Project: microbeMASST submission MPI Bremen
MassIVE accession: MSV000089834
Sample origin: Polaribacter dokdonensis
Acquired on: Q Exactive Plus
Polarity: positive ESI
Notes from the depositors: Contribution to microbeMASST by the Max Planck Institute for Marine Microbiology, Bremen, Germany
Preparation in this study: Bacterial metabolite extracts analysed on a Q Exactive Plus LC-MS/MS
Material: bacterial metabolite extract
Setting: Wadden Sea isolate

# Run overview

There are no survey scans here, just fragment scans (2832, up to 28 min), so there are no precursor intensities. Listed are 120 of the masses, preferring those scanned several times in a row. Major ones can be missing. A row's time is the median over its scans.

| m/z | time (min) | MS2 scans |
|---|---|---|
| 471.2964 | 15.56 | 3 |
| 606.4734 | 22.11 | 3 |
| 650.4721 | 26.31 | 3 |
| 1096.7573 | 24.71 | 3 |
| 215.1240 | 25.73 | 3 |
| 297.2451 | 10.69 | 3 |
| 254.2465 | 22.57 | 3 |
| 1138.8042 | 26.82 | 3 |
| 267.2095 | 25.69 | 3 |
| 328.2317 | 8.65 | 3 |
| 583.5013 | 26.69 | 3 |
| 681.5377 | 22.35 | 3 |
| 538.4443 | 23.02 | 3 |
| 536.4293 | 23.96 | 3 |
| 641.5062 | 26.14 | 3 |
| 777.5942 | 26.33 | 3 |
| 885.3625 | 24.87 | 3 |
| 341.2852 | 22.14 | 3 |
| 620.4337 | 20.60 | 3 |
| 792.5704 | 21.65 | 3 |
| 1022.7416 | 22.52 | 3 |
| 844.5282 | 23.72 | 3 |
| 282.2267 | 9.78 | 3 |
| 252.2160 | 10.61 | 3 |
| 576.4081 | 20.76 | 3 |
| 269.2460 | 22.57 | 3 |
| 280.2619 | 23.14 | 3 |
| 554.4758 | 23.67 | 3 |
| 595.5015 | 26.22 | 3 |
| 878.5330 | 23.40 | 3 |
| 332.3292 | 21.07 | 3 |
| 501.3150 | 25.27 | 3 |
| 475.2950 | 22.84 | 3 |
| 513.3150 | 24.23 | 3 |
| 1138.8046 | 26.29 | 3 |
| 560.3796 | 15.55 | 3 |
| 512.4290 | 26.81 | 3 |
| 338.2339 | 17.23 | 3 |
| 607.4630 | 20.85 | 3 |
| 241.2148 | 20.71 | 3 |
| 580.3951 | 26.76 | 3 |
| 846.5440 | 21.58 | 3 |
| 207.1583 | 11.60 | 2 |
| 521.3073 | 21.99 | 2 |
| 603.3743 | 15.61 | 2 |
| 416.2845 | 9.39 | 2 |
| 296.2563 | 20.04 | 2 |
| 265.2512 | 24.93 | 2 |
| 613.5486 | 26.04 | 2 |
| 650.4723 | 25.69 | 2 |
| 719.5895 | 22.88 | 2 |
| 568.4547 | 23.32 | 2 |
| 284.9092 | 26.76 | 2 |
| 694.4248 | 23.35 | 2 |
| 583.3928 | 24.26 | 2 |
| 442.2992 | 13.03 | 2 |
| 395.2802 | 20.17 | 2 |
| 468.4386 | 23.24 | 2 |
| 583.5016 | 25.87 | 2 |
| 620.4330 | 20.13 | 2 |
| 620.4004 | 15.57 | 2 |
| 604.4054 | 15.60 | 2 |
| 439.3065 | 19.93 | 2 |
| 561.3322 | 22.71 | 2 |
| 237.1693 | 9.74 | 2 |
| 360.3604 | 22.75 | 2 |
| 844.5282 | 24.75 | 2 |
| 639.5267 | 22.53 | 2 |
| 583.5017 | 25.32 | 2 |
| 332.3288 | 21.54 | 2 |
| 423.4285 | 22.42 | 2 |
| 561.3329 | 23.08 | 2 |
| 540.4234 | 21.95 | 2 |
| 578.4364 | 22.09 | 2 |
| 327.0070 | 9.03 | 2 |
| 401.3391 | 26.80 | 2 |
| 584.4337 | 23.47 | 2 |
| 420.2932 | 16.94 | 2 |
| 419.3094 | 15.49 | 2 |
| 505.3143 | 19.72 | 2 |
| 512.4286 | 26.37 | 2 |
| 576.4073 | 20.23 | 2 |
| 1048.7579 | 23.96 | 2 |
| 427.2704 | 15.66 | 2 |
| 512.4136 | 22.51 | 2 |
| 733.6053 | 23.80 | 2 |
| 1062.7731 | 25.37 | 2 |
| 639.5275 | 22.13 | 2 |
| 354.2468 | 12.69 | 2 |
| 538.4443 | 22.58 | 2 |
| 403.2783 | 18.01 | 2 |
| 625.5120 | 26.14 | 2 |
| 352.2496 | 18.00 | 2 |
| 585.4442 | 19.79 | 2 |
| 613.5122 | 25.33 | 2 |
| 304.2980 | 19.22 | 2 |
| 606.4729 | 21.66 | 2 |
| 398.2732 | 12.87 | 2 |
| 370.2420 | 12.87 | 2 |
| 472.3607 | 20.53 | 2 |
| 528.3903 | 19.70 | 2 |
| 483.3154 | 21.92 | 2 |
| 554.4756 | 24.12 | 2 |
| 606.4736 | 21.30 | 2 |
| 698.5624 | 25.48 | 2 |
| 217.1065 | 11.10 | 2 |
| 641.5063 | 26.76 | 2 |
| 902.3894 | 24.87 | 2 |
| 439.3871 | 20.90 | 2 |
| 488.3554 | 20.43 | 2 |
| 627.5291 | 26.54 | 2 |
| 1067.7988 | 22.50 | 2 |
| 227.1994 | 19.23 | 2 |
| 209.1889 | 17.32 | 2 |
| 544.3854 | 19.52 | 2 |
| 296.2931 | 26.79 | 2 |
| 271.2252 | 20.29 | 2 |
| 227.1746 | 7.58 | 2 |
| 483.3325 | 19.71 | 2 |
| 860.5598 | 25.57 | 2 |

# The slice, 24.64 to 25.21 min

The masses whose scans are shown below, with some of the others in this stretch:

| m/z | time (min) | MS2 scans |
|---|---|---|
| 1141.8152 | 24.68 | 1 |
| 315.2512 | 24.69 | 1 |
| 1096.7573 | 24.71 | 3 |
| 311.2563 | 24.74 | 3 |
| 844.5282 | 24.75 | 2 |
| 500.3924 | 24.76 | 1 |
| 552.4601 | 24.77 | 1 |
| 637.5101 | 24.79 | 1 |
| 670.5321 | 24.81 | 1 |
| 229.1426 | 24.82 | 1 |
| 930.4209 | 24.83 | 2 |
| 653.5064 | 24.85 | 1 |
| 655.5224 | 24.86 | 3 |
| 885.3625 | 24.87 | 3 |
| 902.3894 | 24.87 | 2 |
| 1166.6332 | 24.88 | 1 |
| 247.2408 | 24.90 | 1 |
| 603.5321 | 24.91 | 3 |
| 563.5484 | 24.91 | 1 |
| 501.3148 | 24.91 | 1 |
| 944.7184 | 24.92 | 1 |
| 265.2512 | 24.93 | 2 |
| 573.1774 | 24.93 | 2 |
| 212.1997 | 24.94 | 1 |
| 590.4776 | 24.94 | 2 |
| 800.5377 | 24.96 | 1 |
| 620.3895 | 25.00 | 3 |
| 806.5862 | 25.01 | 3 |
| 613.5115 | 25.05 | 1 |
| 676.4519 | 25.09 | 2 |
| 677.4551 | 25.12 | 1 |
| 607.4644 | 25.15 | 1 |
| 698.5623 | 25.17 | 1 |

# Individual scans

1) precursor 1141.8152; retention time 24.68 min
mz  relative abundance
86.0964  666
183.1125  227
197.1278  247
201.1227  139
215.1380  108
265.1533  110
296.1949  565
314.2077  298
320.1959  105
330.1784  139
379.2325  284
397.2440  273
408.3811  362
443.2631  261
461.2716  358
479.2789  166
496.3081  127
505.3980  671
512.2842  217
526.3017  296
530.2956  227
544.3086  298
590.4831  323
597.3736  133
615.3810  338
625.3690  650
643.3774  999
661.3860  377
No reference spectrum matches. No confident formula. By mass alone: 86.0964 C5H12N+. Often a marker: 86.0964 (leucine or isoleucine immonium); isomers are possible.

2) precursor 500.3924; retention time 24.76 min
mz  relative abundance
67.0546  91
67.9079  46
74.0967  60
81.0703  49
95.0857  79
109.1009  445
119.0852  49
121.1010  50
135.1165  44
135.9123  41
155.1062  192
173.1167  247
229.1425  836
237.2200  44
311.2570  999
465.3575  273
Likely formula C28H50O6 ([M+NH4]+, ion C28H54NO6+). (p = 0.96). Class: Glycerolipids.
Annotated peaks:
  465.3575 C28H49O5+
  311.2570 C19H35O3+
  229.1425 C12H21O4+
  173.1167 C9H17O3+
  155.1062 C9H15O2+
  135.1165 C10H15+
  121.1010 C9H13+
  119.0852 C9H11+
  109.1009 C8H13+
  95.0857 C7H11+
  81.0703 C6H9+
  67.0546 C5H7+

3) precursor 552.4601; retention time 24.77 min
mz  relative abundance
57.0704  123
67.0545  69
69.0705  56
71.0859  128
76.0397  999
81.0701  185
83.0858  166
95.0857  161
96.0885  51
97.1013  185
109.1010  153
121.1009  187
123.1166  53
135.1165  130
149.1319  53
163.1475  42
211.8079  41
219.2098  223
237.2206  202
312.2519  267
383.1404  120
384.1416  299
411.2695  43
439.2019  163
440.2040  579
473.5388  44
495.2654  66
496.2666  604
Likely formula C33H61NO5 ([M+H]+, ion C33H62NO5+). (p = 0.96). Class: Carboxylic acids and derivatives.
Annotated peaks:
  312.2519 C18H34NO3+
  237.2206 C16H29O+
  219.2098 C16H27+
  163.1475 C12H19+
  149.1319 C11H17+
  135.1165 C10H15+
  123.1166 C9H15+
  121.1009 C9H13+
  109.1010 C8H13+
  97.1013 C7H13+
  95.0857 C7H11+
  83.0858 C6H11+
  81.0701 C6H9+
  76.0397 C2H6NO2+
  71.0859 C5H11+
  69.0705 C5H9+
  67.0545 C5H7+
  57.0704 C4H9+
Possible structures for C33H61NO5 [M+H]+ (probability):
  CC(C)CCCCCCCC=CCCC(=O)OC(CCCCCCCCCCC(C)C)CC(=O)NCC(=O)O: 0.18
  2-[8-[(Z)-pentadec-9-enoyl]oxyhexadecanoylamino]acetic acid, CCCCCC=CCCCCCCCC(=O)OC(CCCCCCCC)CCCCCCC(=O)NCC(=O)O: 0.06
  2-[8-[(Z)-hexadec-9-enoyl]oxypentadecanoylamino]acetic acid, CCCCCCC=CCCCCCCCC(=O)OC(CCCCCCC)CCCCCCC(=O)NCC(=O)O: 0.03
  other: 0.73

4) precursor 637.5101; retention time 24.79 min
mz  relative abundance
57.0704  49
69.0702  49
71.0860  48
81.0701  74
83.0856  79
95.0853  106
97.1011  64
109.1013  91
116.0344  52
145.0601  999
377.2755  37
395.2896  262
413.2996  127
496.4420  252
Ion formula probably C37H69N2O6+. This scan alone may not settle the call. (p = 0.67).
Annotated peaks:
  413.2996 C22H41N2O5+
  395.2896 C22H39N2O4+
  145.0601 C5H9N2O3+
  116.0344 C4H6NO3+
  109.1013 C8H13+
  97.1011 C7H13+
  95.0853 C7H11+
  83.0856 C6H11+
  81.0701 C6H9+
  71.0860 C5H11+
  69.0702 C5H9+
  57.0704 C4H9+

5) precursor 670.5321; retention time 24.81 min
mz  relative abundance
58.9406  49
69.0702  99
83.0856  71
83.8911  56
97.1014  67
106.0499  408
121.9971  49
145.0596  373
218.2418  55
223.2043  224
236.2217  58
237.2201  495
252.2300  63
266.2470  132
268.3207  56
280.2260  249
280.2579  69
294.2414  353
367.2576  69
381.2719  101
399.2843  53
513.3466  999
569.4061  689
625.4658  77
The ion is C37H72N3O7+. This scan alone may not settle the call.

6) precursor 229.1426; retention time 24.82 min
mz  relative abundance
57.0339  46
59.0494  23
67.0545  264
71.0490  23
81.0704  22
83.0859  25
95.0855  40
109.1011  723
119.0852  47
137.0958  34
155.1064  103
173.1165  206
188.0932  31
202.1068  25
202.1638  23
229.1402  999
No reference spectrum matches. Tentative formulas, best first: C12H21O4+ 0.74. If right, neutral C12H20O4, [M+H]+. If C12H21O4+: fragment formulas: 173.1165 C9H17O3+, 155.1064 C9H15O2+, 137.0958 C9H13O+, 119.0852 C9H11+, 109.1011 C8H13+, 95.0855 C7H11+, 67.0545 C5H7+, 57.0339 C3H5O+.

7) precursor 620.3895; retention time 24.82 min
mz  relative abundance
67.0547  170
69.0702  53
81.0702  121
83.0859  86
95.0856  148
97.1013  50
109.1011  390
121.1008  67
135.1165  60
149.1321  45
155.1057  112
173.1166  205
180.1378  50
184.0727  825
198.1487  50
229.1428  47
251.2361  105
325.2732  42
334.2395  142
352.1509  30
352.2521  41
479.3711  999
Ion formula probably C31H59NO9P+. (p = 0.69).
Annotated peaks:
  479.3711 C29H51O5+
  325.2732 C20H37O3+
  251.2361 C17H31O+
  229.1428 C12H21O4+
  198.1487 C11H20NO2+
  184.0727 C5H15NO4P+
  180.1378 C11H18NO+
  173.1166 C9H17O3+
  155.1057 C9H15O2+
  149.1321 C11H17+
  135.1165 C10H15+
  121.1008 C9H13+
  109.1011 C8H13+
  97.1013 C7H13+
  95.0856 C7H11+
  83.0859 C6H11+
  81.0702 C6H9+
  69.0702 C5H9+
  67.0547 C5H7+

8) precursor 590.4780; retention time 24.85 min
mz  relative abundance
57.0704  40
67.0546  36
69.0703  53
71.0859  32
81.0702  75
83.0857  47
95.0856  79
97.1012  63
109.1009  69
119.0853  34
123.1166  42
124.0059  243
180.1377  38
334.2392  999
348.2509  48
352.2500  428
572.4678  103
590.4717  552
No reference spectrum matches. No confident formula. By mass alone: 109.1009 C8H13+, 97.1012 C7H13+, 95.0856 C7H11+, 81.0702 C6H9+, 69.0703 C5H9+.

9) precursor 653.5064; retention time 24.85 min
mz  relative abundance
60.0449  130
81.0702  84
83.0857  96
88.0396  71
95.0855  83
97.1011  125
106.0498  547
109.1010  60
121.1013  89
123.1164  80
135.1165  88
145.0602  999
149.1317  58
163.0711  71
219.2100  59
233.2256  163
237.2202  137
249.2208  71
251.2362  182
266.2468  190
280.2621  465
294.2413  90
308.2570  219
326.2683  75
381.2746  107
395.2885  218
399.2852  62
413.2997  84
[M+H]+ of C37H68N2O7; a weak lead is CCCCCC=CCCCCCCCC(=O)OC(CCCCCCCC)CCCCCCCC(=O)NCC(=O)NC(CO)C(=O)O or something close to it. (p = 0.53). Class: Carboxylic acids and derivatives.
Annotated peaks:
  413.2997 C22H41N2O5+
  399.2852 C21H39N2O5+
  395.2885 C22H39N2O4+
  381.2746 C21H37N2O4+
  326.2683 C19H36NO3+
  308.2570 C19H34NO2+
  294.2413 C18H32NO2+
  280.2621 C18H34NO+
  266.2468 C17H32NO+
  251.2362 C17H31O+
  249.2208 C17H29O+
  237.2202 C16H29O+
  233.2256 C17H29+
  219.2100 C16H27+
  163.0711 C5H11N2O4+
  149.1317 C11H17+
  145.0602 C5H9N2O3+
  135.1165 C10H15+
  123.1164 C9H15+
  121.1013 C9H13+
  109.1010 C8H13+
  106.0498 C3H8NO3+
  97.1011 C7H13+
  95.0855 C7H11+
  88.0396 C3H6NO2+
  83.0857 C6H11+
  81.0702 C6H9+
  60.0449 C2H6NO+

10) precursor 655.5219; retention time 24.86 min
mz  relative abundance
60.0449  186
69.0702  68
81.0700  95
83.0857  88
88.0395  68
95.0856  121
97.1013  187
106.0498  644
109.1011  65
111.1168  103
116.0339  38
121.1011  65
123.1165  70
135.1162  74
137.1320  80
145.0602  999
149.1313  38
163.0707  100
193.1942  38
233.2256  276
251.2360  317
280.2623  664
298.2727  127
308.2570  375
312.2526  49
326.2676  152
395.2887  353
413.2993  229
Likely formula C37H70N2O7 ([M+H]+, ion C37H71N2O7+). (p = 1.00).
Annotated peaks:
  413.2993 C22H41N2O5+
  395.2887 C22H39N2O4+
  326.2676 C19H36NO3+
  312.2526 C18H34NO3+
  308.2570 C19H34NO2+
  298.2727 C18H36NO2+
  280.2623 C18H34NO+
  251.2360 C17H31O+
  233.2256 C17H29+
  163.0707 C5H11N2O4+
  145.0602 C5H9N2O3+
  137.1320 C10H17+
  135.1162 C10H15+
  123.1165 C9H15+
  121.1011 C9H13+
  111.1168 C8H15+
  109.1011 C8H13+
  106.0498 C3H8NO3+
  97.1013 C7H13+
  95.0856 C7H11+
  88.0395 C3H6NO2+
  83.0857 C6H11+
  81.0700 C6H9+
  69.0702 C5H9+
  60.0449 C2H6NO+

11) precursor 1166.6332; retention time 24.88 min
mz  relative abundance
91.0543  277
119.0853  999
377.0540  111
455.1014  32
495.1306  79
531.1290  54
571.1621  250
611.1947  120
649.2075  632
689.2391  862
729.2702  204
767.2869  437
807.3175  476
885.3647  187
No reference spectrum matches. No confident formula. By mass alone: 119.0853 C9H11+, 91.0543 C7H7+. Often a marker: 91.0543 (benzyl or tropylium); isomers are possible.

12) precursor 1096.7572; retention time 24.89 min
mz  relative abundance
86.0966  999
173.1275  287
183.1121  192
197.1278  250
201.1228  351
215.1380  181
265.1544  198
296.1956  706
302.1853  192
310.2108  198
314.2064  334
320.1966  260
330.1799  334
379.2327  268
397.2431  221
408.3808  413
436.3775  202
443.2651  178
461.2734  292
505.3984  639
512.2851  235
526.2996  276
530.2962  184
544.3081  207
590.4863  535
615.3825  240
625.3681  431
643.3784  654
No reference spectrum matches. No confident formula. By mass alone: 86.0966 C5H12N+. Often a marker: 86.0966 (leucine or isoleucine immonium); isomers are possible.

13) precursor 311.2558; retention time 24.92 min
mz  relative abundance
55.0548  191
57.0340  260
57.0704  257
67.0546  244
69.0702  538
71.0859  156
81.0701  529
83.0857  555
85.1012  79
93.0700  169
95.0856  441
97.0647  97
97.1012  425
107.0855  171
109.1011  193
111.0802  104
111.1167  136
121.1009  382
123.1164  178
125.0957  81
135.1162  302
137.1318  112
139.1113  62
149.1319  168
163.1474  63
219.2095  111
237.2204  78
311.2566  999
A weak lead: MG 16:1, C19H36O4, [M+H-H2O]+. (p = 0.53).
Annotated peaks:
  311.2566 C19H35O3+ precursor
  237.2204 C16H29O+
  219.2095 C16H27+
  163.1474 C12H19+
  149.1319 C11H17+
  139.1113 C9H15O+
  137.1318 C10H17+
  135.1162 C10H15+
  125.0957 C8H13O+
  123.1164 C9H15+
  121.1009 C9H13+
  111.1167 C8H15+
  111.0802 C7H11O+
  109.1011 C8H13+
  107.0855 C8H11+
  97.1012 C7H13+
  97.0647 C6H9O+
  95.0856 C7H11+
  93.0700 C7H9+
  85.1012 C6H13+
  83.0857 C6H11+
  81.0701 C6H9+
  71.0859 C5H11+
  69.0702 C5H9+
  67.0546 C5H7+
  57.0704 C4H9+
  57.0340 C3H5O+
  55.0548 C4H7+

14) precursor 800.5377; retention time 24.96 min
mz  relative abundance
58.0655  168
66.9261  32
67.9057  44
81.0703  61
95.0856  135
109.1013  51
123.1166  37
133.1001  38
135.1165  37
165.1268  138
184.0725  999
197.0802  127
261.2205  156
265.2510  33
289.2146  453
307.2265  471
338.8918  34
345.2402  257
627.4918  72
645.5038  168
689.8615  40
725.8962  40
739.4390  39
Ion formula probably C41H80NNaO10P+. Another ion of the same compound would help confirm this. (p = 0.72).
Annotated peaks:
  645.5038 C38H70NaO6+
  627.4918 C40H68O3P+
  345.2402 C20H34NaO3+
  307.2265 C19H31O3+
  289.2146 C17H30NaO2+
  261.2205 C18H29O+
  197.0802 C10H13O4+
  165.1268 C11H17O+
  109.1013 C8H13+
  95.0856 C7H11+
  81.0703 C6H9+
  58.0655 C3H8N+

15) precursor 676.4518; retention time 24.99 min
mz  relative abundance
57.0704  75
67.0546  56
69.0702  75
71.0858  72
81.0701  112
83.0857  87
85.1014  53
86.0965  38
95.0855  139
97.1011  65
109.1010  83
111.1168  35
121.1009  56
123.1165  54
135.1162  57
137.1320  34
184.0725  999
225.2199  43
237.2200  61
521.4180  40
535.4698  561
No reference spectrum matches. No confident formula. By mass alone: 135.1162 C10H15+, 123.1165 C9H15+, 121.1009 C9H13+, 109.1010 C8H13+, 97.1011 C7H13+, 95.0855 C7H11+, 85.1014 C6H13+, 83.0857 C6H11+, 81.0701 C6H9+, 71.0858 C5H11+, 69.0702 C5H9+, 67.0546 C5H7+, 57.0704 C4H9+.

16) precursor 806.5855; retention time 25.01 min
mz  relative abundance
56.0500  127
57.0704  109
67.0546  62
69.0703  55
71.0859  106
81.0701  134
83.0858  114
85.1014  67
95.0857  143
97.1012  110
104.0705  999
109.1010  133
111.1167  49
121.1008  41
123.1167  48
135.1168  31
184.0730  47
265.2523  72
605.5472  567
A weak lead: PS 37:0, C43H84NO10P, [M+H]+. (p = 0.54).
Annotated peaks:
  605.5472 C39H73O4+
  265.2523 C18H33O+
  184.0730 C5H15NO4P+
  123.1167 C9H15+
  121.1008 C9H13+
  111.1167 C8H15+
  109.1010 C8H13+
  104.0705 C4H10NO2+
  97.1012 C7H13+
  95.0857 C7H11+
  85.1014 C6H13+
  83.0858 C6H11+
  81.0701 C6H9+
  71.0859 C5H11+
  69.0703 C5H9+
  67.0546 C5H7+
  57.0704 C4H9+
  56.0500 C3H6N+

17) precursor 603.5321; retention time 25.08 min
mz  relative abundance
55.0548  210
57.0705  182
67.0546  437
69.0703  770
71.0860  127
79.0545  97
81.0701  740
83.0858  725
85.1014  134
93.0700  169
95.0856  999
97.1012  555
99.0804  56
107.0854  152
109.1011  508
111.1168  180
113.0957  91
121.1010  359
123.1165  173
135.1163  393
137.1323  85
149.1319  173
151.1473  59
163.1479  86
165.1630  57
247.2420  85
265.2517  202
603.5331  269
Likely formula C39H72O5 ([M+H-H2O]+, ion C39H71O4+). (p = 0.95). Class: Glycerolipids.
Annotated peaks:
  603.5331 C39H71O4+ precursor
  265.2517 C18H33O+
  247.2420 C18H31+
  165.1630 C12H21+
  163.1479 C12H19+
  151.1473 C11H19+
  149.1319 C11H17+
  137.1323 C10H17+
  135.1163 C10H15+
  123.1165 C9H15+
  121.1010 C9H13+
  113.0957 C7H13O+
  111.1168 C8H15+
  109.1011 C8H13+
  107.0854 C8H11+
  99.0804 C6H11O+
  97.1012 C7H13+
  95.0856 C7H11+
  93.0700 C7H9+
  85.1014 C6H13+
  83.0858 C6H11+
  81.0701 C6H9+
  79.0545 C6H7+
  71.0860 C5H11+
  69.0703 C5H9+
  67.0546 C5H7+
  57.0705 C4H9+
  55.0548 C4H7+

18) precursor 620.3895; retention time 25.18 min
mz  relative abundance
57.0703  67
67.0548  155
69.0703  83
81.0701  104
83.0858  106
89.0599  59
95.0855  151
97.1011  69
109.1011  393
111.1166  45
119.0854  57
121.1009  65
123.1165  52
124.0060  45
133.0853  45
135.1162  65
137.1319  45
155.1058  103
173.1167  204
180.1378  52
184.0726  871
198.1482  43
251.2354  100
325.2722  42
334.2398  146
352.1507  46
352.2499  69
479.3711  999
The ion is C31H59NO9P+. (p = 0.93). Class: Glycerophospholipids.
Annotated peaks:
  479.3711 C29H51O5+
  352.1507 C14H27NO7P+
  325.2722 C20H37O3+
  198.1482 C11H20NO2+
  184.0726 C5H15NO4P+
  180.1378 C11H18NO+
  173.1167 C9H17O3+
  155.1058 C9H15O2+
  137.1319 C10H17+
  135.1162 C10H15+
  123.1165 C9H15+
  121.1009 C9H13+
  119.0854 C9H11+
  111.1166 C8H15+
  109.1011 C8H13+
  97.1011 C7H13+
  95.0855 C7H11+
  83.0858 C6H11+
  81.0701 C6H9+
  69.0703 C5H9+
  67.0548 C5H7+
  57.0703 C4H9+

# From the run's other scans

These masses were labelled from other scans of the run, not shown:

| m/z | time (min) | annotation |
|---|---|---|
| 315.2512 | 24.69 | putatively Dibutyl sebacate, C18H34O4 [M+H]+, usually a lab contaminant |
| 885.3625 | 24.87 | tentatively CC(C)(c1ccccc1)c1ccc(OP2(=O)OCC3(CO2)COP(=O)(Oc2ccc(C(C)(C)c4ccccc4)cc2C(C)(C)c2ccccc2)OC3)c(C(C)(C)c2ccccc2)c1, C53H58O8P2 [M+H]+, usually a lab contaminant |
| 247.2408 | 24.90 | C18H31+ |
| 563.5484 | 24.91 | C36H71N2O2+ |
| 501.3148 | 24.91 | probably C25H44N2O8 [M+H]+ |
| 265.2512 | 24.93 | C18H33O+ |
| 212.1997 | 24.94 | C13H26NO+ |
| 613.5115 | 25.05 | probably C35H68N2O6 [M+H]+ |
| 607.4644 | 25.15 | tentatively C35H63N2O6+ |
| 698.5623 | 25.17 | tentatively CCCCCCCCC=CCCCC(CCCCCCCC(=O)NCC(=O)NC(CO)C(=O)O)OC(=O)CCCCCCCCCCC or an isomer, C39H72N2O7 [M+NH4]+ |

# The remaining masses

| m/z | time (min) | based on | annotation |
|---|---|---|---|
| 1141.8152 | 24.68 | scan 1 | unassigned |
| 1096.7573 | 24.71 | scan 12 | unassigned |
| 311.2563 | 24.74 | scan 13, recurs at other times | tentatively MG 16:1, C19H36O4 [M+H-H2O]+ (perhaps background, or a peak's tail) |
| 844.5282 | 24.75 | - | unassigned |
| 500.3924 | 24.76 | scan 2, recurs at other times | probably C28H50O6 [M+NH4]+ (perhaps background, or a peak's tail) |
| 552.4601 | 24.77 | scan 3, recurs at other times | probably C33H61NO5 [M+H]+ (perhaps background, or a peak's tail) |
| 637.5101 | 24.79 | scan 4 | tentatively C37H69N2O6+ |
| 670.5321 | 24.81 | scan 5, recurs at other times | probably C37H72N3O7+ (perhaps background, or a peak's tail) |
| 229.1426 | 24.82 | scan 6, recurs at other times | unassigned (perhaps background, or a peak's tail) |
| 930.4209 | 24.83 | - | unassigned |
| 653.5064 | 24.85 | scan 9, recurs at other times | tentatively CCCCCC=CCCCCCCCC(=O)OC(CCCCCCCC)CCCCCCCC(=O)NCC(=O)NC(CO)C(=O)O or an isomer, C37H68N2O7 [M+H]+ (perhaps background, or a peak's tail) |
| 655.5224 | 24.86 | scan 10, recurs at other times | probably C37H70N2O7 [M+H]+ (perhaps background, or a peak's tail) |
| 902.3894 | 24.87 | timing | probably [M+NH4]+ of the molecule that gives 885.3625 (C53H58O8P2), usually a lab contaminant |
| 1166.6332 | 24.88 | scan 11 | unassigned |
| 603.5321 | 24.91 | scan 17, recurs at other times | probably C39H72O5 [M+H-H2O]+ (perhaps background, or a peak's tail) |
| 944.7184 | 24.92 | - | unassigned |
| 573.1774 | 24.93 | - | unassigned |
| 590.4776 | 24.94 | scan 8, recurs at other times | unassigned (perhaps background, or a peak's tail) |
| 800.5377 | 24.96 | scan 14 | tentatively C41H80NNaO10P+ |
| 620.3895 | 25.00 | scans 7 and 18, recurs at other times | tentatively C31H59NO9P+ (perhaps background, or a peak's tail) |
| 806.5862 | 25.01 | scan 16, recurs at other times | tentatively PS 37:0, C43H84NO10P [M+H]+ (perhaps background, or a peak's tail) |
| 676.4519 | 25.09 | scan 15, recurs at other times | unassigned (perhaps background, or a peak's tail) |
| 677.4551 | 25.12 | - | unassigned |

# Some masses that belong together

- At 24.87 min, 2 masses probably come from one molecule, tentatively CC(C)(c1ccccc1)c1ccc(OP2(=O)OCC3(CO2)COP(=O)(Oc2ccc(C(C)(C)c4ccccc4)cc2C(C)(C)c2ccccc2)OC3)c(C(C)(C)c2ccccc2)c1 (C53H58O8P2), usually a lab contaminant: 885.3625 [M+H]+ and 902.3894 [M+NH4]+.